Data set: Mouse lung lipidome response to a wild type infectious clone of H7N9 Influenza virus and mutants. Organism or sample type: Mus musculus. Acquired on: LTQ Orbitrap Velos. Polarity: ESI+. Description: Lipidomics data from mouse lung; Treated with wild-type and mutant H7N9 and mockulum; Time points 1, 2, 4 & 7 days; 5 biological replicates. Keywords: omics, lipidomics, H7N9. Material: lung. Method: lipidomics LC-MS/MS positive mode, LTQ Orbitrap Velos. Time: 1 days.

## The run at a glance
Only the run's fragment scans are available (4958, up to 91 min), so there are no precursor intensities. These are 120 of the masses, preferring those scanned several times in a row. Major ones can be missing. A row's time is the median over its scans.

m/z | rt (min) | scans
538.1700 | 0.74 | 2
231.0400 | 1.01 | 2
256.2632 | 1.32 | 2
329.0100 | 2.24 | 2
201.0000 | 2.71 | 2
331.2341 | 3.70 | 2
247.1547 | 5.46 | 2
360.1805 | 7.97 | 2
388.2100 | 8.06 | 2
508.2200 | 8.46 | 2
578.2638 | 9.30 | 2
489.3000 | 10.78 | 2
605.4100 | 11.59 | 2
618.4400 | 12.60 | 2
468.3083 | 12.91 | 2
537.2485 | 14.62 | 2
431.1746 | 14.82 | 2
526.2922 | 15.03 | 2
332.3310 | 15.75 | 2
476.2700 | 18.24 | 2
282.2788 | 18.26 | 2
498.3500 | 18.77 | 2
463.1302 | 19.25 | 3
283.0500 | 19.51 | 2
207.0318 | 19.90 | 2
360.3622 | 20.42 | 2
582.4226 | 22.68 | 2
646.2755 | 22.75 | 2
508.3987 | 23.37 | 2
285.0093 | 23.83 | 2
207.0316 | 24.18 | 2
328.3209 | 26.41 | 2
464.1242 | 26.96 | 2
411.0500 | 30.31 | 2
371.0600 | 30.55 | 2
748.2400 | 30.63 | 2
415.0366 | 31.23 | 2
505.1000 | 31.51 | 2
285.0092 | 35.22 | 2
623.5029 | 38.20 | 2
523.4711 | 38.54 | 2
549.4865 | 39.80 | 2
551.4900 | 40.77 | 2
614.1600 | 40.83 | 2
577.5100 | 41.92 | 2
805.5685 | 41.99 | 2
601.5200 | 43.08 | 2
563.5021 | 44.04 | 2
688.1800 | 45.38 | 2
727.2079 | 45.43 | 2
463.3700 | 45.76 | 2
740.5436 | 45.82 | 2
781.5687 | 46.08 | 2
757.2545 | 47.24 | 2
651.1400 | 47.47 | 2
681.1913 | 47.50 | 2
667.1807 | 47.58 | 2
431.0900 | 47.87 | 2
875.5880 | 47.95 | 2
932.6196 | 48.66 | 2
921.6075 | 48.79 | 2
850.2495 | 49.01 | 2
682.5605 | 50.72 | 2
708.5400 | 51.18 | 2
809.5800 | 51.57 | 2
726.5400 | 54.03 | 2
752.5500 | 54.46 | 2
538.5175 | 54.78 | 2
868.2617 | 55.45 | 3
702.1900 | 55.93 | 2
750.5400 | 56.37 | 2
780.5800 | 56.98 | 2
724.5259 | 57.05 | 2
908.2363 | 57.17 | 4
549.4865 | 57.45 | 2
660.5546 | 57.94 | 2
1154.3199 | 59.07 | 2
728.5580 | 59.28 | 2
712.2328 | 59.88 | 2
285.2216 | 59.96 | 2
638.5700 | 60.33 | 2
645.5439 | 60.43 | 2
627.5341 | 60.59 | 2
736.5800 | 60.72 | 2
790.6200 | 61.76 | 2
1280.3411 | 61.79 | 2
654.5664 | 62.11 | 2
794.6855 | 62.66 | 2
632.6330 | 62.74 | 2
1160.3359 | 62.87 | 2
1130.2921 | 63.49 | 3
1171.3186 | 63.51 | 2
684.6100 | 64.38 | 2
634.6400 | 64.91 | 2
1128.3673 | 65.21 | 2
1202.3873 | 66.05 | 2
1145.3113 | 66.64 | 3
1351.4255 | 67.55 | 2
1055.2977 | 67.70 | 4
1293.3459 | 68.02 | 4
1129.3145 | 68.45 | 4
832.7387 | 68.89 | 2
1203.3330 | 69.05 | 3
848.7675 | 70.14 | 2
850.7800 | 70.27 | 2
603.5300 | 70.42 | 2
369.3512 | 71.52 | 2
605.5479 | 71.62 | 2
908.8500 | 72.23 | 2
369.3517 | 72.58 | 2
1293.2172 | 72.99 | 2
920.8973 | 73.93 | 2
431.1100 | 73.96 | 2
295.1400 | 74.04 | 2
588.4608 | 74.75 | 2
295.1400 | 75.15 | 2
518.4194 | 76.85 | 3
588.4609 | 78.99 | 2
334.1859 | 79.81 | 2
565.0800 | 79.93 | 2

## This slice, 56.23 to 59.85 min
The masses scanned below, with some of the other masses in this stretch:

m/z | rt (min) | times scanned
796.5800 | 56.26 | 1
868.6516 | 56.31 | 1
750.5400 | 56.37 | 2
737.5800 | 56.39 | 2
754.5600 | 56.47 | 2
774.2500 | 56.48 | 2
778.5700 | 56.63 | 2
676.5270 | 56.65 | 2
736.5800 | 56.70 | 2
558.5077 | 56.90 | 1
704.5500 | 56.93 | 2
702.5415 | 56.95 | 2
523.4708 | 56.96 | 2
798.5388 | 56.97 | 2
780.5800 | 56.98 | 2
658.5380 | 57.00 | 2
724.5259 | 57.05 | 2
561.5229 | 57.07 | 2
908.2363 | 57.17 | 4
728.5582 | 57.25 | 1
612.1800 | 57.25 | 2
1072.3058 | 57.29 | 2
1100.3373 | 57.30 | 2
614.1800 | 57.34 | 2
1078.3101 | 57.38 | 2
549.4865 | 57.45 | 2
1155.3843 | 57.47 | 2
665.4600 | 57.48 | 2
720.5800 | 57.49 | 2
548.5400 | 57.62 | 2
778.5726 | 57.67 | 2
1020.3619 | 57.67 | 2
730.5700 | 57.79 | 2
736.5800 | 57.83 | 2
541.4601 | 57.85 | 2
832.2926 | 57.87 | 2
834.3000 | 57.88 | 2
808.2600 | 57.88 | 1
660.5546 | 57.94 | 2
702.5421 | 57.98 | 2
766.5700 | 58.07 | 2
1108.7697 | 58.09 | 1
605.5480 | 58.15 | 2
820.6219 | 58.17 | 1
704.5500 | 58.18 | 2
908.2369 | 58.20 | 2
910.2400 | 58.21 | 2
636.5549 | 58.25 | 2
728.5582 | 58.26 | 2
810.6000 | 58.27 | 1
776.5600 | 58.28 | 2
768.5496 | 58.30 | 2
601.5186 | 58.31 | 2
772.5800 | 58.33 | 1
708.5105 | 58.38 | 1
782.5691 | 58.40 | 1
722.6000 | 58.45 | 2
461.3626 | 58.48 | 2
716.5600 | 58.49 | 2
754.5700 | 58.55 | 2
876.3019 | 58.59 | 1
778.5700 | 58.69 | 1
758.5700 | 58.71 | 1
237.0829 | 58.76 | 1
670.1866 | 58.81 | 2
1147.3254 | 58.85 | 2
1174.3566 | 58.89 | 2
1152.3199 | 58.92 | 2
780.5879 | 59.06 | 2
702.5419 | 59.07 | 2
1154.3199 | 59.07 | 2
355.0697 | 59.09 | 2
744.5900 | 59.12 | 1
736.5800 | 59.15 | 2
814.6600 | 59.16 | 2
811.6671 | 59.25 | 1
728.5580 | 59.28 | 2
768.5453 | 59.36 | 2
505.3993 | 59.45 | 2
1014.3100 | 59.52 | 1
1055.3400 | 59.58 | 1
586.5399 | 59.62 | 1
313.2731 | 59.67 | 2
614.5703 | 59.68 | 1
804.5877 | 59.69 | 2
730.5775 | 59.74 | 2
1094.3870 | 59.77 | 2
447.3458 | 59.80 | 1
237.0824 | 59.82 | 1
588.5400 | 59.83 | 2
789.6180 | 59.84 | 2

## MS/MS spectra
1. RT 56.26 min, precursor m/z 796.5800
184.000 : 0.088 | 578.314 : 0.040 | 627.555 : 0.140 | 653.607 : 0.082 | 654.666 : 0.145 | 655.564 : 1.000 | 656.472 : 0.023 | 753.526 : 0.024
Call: PE 40:4, C45H82NO8P, [M+H]+; phosphatidylethanolamine by its class-specific fragments. Only the total of carbons and double bonds is known.
Fragment ions: 184.000 C3H7NO6P+; 653.607 C41H81O5+ (loss of C4H2NO3P); 655.564 C43H75O4+ (loss of C2H8NO4P)

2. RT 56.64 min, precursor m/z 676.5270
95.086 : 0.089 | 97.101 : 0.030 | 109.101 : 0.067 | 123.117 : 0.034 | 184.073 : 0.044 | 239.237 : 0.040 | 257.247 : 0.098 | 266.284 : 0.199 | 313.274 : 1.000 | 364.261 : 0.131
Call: Likely formula C37H74NO7P ([M+H]+, ion C37H75NO7P+). Estimated probability 0.97. Class: Glycerophospholipids.
Fragment ions: 95.086 C7H11+; 109.101 C8H13+; 184.073 C5H15NO4P+; 257.247 C16H33O2+; 266.284 C18H36N+; 313.274 C19H37O3+; 364.261 C18H39NO4P+

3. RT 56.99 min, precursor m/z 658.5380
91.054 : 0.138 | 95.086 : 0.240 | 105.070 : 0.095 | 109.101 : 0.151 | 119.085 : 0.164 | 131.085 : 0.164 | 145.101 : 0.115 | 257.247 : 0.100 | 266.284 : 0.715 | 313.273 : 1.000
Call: The ion is C41H72NO5+. Estimated probability 1.00. Class: Glycerolipids.
Fragment ions: 91.054 C7H7+; 95.086 C7H11+; 105.070 C8H9+; 109.101 C8H13+; 119.085 C9H11+; 131.085 C10H11+; 145.101 C11H13+; 257.247 C16H33O2+; 266.284 C18H36N+; 313.273 C19H37O3+

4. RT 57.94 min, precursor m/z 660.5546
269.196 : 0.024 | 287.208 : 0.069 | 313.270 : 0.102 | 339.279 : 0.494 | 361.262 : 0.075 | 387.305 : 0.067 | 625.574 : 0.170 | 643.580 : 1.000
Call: Best ion formula, uncertain: C41H74NO5+. Much of the strong signal is not assigned to this ion.

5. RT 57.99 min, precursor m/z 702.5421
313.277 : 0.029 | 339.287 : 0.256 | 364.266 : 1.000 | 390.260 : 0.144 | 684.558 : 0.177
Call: Best ion formula, uncertain: C39H77NO7P+. This scan alone may not settle the call.

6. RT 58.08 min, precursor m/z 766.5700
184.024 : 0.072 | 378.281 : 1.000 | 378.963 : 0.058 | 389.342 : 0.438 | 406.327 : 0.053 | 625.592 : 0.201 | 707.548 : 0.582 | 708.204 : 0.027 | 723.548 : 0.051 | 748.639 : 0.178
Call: The ion is C44H81NO7P+. Estimated probability 0.97. Class: Glycerophospholipids. This scan alone may not settle the call.
Fragment ions: 378.281 C26H36NO+; 389.342 C26H45O2+; 625.592 C43H77O2+ (loss of CH4NO5P)

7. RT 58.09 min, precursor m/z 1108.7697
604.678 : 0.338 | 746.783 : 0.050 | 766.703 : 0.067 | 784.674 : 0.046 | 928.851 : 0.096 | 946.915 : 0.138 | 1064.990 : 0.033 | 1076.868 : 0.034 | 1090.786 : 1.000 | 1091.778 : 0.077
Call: Best ion formula, uncertain: C58H110NO18+. This scan alone may not settle the call. Much of the strong signal is not assigned to this ion.

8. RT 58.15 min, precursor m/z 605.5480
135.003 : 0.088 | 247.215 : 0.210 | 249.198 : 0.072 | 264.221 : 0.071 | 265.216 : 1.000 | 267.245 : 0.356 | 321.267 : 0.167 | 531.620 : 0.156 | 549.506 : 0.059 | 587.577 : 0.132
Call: The ion is C39H73O4+. This scan alone may not settle the call.

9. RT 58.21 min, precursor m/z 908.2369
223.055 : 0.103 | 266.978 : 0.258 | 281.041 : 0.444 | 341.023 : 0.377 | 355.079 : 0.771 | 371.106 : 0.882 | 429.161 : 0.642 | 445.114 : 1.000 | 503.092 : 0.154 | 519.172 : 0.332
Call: Likely siloxane background ion. This scan alone may not settle the call. Estimated probability 0.93.

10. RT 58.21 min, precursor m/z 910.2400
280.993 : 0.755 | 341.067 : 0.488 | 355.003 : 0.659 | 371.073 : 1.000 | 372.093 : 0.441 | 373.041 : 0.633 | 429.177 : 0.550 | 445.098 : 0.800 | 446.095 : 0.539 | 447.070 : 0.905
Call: Likely siloxane background ion. This scan alone may not settle the call. Estimated probability 0.93.

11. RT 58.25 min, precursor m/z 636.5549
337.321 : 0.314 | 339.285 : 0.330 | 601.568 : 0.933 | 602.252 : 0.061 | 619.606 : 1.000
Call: The ion is C39H74NO5+. This scan alone may not settle the call. Much of the strong signal is not assigned to this ion.

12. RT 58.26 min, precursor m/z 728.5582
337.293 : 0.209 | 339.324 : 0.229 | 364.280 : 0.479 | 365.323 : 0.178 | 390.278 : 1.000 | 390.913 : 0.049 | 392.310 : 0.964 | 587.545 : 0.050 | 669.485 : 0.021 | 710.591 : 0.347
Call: Best ion formula, uncertain: C41H79NO7P+. This scan alone may not settle the call.

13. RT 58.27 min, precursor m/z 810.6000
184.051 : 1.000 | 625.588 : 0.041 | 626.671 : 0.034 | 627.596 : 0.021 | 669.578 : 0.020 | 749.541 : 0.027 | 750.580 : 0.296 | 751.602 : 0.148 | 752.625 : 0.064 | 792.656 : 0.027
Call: Lipid PC 38:4 (C46H84NO8P, [M+H]+); chains and positions are not fixed. Estimated probability 0.92.
Fragment ions: 750.580 C44H81NO6P+ (loss of C2H4O2); 751.602 C45H84O6P+ (loss of CHNO2)

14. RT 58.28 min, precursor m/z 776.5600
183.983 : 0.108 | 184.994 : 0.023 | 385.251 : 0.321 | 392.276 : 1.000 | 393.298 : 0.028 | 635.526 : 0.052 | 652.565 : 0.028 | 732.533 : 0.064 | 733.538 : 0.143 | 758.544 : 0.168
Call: The ion is C45H79NO7P+. This scan alone may not settle the call.

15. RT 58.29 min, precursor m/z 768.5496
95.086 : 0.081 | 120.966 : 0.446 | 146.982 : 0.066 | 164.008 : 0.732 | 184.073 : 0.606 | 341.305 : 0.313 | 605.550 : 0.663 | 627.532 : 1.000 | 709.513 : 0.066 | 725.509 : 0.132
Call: The ion is C41H80NNaO8P+. Estimated probability 0.97. Class: Glycerophospholipids.
Fragment ions: 95.086 C7H11+; 146.982 C2H5NaO4P+; 164.008 C2H8NNaO4P+; 341.305 C21H41O3+; 627.532 C39H72NaO4+ (loss of C2H8NO4P); 709.513 C39H75NaO7P+ (loss of C2H5NO); 725.509 C39H75NaO8P+ (loss of C2H5N)

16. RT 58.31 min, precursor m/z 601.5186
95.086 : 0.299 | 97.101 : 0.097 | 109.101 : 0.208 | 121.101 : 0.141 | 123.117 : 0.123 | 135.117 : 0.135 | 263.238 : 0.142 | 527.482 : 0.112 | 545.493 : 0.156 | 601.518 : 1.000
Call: Best ion formula, uncertain: C39H69O4+. Estimated probability 0.85.
Fragment ions: 95.086 C7H11+; 97.101 C7H13+; 109.101 C8H13+; 121.101 C9H13+; 123.117 C9H15+; 135.117 C10H15+; 263.238 C18H31O+; 527.482 C36H63O2+ (loss of C3H6O2); 545.493 C36H65O3+ (loss of C3H4O); 601.518 precursor

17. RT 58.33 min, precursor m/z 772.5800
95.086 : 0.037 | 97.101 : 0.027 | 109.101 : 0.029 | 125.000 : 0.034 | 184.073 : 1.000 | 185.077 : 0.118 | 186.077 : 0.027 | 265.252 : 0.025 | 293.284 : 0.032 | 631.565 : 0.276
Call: The ion is C43H83NO8P+. Estimated probability 1.00. Class: Glycerophospholipids.
Fragment ions: 184.073 C5H15NO4P+; 631.565 C41H75O4+ (loss of C2H8NO4P)

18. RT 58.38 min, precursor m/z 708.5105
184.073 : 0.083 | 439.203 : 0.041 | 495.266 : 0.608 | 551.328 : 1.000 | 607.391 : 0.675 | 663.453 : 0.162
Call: Precursor loses C2H7N to 663.453. Formula candidates: C44H71NO4P+ 0.11. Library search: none.

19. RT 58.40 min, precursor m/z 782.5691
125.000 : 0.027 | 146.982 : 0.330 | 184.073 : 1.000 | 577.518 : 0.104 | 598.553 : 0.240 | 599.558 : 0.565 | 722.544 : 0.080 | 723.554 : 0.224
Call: Tentatively the lipid PC 36:4 (C44H80NO8P, [M+H]+). This scan alone may not settle the call. Estimated probability 0.66.
Fragment ions: 184.073 C5H15NO4P+; 577.518 C37H69O4+; 599.558 C37H75O5+ (loss of C7H6NO3P); 723.554 C42H78NO6P+•

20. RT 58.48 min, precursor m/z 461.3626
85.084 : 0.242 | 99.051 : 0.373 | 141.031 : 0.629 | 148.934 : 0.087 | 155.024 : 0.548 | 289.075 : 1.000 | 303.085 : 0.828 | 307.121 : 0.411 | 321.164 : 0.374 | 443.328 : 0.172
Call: The ion is C29H49O4+. This scan alone may not settle the call. Much of the strong signal is not assigned to this ion.

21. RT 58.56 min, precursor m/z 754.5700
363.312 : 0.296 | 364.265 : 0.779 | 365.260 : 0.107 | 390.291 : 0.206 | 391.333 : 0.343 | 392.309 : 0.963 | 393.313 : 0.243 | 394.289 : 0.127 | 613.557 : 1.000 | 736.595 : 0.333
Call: Lipid PE O-38:4 (C43H80NO7P, [M+H]+); chains and positions are not fixed. This scan alone may not settle the call. Estimated probability 0.92.
Fragment ions: 364.265 C25H34NO+; 391.333 C22H48O3P+; 613.557 C41H73O3+ (loss of C2H8NO4P)

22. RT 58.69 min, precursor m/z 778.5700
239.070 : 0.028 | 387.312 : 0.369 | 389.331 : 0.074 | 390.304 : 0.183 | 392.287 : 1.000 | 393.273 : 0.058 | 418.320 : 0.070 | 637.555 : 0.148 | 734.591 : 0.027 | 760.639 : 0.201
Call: Best ion formula, uncertain: C45H81NO7P+. This scan alone may not settle the call.

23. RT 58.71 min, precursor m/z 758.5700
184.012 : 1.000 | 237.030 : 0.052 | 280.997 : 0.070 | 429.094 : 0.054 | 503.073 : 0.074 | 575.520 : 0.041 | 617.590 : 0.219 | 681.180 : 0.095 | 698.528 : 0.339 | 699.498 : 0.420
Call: Tentatively the lipid PC O-32:0;O (C40H82NO8P, [M+Na]+). Another ion of the same compound would help confirm this. Estimated probability 0.57.

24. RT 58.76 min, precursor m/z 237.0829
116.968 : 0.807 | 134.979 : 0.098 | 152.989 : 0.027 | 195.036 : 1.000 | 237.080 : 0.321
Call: Likely inorganic or metal-containing ion. Estimated probability 0.93.

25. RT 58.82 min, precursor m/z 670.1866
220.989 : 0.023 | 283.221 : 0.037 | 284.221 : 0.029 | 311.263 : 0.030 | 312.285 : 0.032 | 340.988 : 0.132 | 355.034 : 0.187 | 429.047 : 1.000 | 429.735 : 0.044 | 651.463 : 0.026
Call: Likely siloxane background ion. This scan alone may not settle the call. Estimated probability 0.93.

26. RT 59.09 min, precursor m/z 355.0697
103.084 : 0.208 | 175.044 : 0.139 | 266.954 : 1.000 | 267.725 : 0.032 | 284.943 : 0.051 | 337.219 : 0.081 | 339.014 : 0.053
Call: Likely siloxane background ion. This scan alone may not settle the call. Estimated probability 0.93.

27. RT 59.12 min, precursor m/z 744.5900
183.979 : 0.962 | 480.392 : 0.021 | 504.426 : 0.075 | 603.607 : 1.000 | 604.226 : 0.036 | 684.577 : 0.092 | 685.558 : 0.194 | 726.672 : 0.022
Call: Best ion formula, uncertain: C42H83NO7P+. This scan alone may not settle the call. Estimated probability 0.70.
Fragment ions: 603.607 C41H79O2+ (loss of CH4NO5P)

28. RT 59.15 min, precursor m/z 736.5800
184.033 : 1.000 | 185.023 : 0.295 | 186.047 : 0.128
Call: Best ion formula, uncertain: C40H83NO8P+. This scan alone may not settle the call.

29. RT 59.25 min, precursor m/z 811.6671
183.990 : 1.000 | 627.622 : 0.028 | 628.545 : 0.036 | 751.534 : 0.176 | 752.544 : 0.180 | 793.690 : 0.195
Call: The ion is C47H92N2O6P+. Another ion of the same compound would help confirm this.

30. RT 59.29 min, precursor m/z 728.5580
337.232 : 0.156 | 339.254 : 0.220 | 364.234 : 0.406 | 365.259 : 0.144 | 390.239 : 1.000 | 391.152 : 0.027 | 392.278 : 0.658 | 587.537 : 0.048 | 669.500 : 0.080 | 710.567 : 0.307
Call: Tentatively the lipid PE O-36:3 (C41H78NO7P, [M+H]+). Estimated probability 0.68.
Fragment ions: 339.254 C20H35O4+; 390.239 C19H37NO5P+; 392.278 C23H38NO4+; 587.537 C39H71O3+ (loss of C2H8NO4P)

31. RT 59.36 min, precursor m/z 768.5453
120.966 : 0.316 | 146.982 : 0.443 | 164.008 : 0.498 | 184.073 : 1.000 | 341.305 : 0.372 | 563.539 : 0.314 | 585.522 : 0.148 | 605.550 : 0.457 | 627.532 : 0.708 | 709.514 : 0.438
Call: Formula: undetermined. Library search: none.

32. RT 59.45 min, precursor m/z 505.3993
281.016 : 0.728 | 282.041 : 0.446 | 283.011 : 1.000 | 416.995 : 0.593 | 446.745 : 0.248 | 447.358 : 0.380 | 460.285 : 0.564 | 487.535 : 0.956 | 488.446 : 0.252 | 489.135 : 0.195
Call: Best ion formula, uncertain: C30H53N2O4+. This scan alone may not settle the call. Much of the strong signal is not assigned to this ion.

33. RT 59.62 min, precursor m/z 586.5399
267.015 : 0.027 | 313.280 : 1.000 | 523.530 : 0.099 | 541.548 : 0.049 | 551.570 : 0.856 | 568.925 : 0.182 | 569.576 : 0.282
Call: The ion is C35H72NO5+. Much of the strong signal is not assigned to this ion.

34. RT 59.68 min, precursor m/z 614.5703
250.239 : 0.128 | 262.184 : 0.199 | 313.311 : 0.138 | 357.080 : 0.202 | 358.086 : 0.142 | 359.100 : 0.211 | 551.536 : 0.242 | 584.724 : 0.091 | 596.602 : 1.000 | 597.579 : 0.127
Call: Best ion formula, uncertain: C37H76NO5+. Much of the strong signal is not assigned to this ion.

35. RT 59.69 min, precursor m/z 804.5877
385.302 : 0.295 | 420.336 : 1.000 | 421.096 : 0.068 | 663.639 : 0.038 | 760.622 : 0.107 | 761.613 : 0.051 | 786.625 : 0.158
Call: The ion is C47H83NO7P+. Estimated probability 0.98. Class: Glycerophospholipids. This scan alone may not settle the call.

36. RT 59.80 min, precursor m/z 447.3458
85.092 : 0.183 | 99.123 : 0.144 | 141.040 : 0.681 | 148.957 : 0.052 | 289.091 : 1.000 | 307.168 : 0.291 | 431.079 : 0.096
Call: Best ion formula, uncertain: C28H47O4+. This scan alone may not settle the call. Much of the strong signal is not assigned to this ion.

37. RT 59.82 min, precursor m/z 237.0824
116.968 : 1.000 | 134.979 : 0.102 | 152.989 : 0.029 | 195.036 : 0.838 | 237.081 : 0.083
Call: Likely inorganic or metal-containing ion. Estimated probability 0.93.

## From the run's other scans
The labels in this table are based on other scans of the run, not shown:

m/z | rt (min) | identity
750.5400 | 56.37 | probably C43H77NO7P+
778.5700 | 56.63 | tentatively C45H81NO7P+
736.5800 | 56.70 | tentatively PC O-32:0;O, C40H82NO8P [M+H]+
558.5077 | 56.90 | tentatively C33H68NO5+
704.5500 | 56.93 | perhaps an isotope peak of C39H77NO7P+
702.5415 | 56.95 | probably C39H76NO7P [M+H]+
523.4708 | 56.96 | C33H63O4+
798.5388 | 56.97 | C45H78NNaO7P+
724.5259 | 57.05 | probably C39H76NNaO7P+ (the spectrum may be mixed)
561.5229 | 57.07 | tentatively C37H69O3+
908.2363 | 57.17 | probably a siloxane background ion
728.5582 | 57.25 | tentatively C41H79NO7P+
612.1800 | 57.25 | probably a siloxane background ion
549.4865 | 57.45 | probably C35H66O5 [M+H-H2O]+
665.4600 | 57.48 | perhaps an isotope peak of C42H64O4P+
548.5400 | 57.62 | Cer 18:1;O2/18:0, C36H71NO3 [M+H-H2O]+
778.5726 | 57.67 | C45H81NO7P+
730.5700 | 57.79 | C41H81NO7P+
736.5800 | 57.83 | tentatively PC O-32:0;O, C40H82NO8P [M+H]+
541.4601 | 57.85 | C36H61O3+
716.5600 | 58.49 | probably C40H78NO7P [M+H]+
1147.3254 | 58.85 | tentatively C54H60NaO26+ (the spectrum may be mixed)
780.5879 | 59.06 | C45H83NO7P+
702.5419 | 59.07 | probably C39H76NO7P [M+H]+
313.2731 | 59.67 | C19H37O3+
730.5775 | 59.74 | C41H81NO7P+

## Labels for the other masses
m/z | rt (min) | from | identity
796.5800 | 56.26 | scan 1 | PE 40:4, C45H82NO8P [M+H]+
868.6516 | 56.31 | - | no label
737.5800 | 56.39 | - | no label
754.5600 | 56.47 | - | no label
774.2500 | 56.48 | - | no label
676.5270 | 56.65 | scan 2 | probably C37H74NO7P [M+H]+
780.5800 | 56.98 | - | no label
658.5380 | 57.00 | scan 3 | C41H72NO5+
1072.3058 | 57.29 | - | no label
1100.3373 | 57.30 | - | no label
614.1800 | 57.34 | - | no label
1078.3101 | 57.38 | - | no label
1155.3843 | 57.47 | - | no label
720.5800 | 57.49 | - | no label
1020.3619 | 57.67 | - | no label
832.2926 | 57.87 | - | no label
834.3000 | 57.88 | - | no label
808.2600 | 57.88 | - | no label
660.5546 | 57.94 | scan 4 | tentatively C41H74NO5+ (the spectrum may be mixed)
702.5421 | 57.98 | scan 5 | tentatively C39H77NO7P+
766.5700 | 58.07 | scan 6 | probably C44H81NO7P+
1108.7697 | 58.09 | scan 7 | tentatively C58H110NO18+ (the spectrum may be mixed)
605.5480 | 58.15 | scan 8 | probably C39H73O4+
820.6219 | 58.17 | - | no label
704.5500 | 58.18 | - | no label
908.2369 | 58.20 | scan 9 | probably a siloxane background ion
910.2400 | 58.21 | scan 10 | probably a siloxane background ion
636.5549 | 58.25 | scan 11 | probably C39H74NO5+ (the spectrum may be mixed)
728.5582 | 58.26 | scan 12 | tentatively C41H79NO7P+
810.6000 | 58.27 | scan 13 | PC 38:4, C46H84NO8P [M+H]+
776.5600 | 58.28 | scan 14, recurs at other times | probably C45H79NO7P+ (perhaps background, or a peak's tail)
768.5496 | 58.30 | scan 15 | C41H80NNaO8P+
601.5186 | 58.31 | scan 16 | tentatively C39H69O4+
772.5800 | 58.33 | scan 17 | C43H83NO8P+
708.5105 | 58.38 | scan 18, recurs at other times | no label (perhaps background, or a peak's tail)
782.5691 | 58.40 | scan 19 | tentatively PC 36:4, C44H80NO8P [M+H]+
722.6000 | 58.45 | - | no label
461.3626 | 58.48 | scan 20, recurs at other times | probably C29H49O4+ (the spectrum may be mixed) (perhaps background, or a peak's tail)
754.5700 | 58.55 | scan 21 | likely PE O-38:4, C43H80NO7P [M+H]+
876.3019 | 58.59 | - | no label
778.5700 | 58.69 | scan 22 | tentatively C45H81NO7P+
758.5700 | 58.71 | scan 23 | tentatively PC O-32:0;O, C40H82NO8P [M+Na]+
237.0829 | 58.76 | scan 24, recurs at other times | probably an inorganic or metal-containing ion (perhaps background, or a peak's tail)
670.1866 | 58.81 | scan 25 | probably a siloxane background ion
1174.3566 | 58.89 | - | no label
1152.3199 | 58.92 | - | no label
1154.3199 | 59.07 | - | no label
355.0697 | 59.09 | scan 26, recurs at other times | probably a siloxane background ion (perhaps background, or a peak's tail)
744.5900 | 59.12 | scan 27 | tentatively C42H83NO7P+
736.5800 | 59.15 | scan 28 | tentatively C40H83NO8P+
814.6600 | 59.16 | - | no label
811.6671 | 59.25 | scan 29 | probably C47H92N2O6P+
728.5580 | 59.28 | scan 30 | tentatively PE O-36:3, C41H78NO7P [M+H]+
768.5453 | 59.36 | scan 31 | no label
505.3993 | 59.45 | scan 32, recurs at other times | tentatively C30H53N2O4+ (the spectrum may be mixed) (perhaps background, or a peak's tail)
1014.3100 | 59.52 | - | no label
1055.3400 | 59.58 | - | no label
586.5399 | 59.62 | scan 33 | probably C35H72NO5+ (the spectrum may be mixed)
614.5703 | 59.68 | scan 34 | tentatively C37H76NO5+ (the spectrum may be mixed)
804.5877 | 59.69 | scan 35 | probably C47H83NO7P+
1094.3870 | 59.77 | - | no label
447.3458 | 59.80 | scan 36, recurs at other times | tentatively C28H47O4+ (the spectrum may be mixed) (perhaps background, or a peak's tail)
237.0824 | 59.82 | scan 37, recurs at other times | probably an inorganic or metal-containing ion (perhaps background, or a peak's tail)
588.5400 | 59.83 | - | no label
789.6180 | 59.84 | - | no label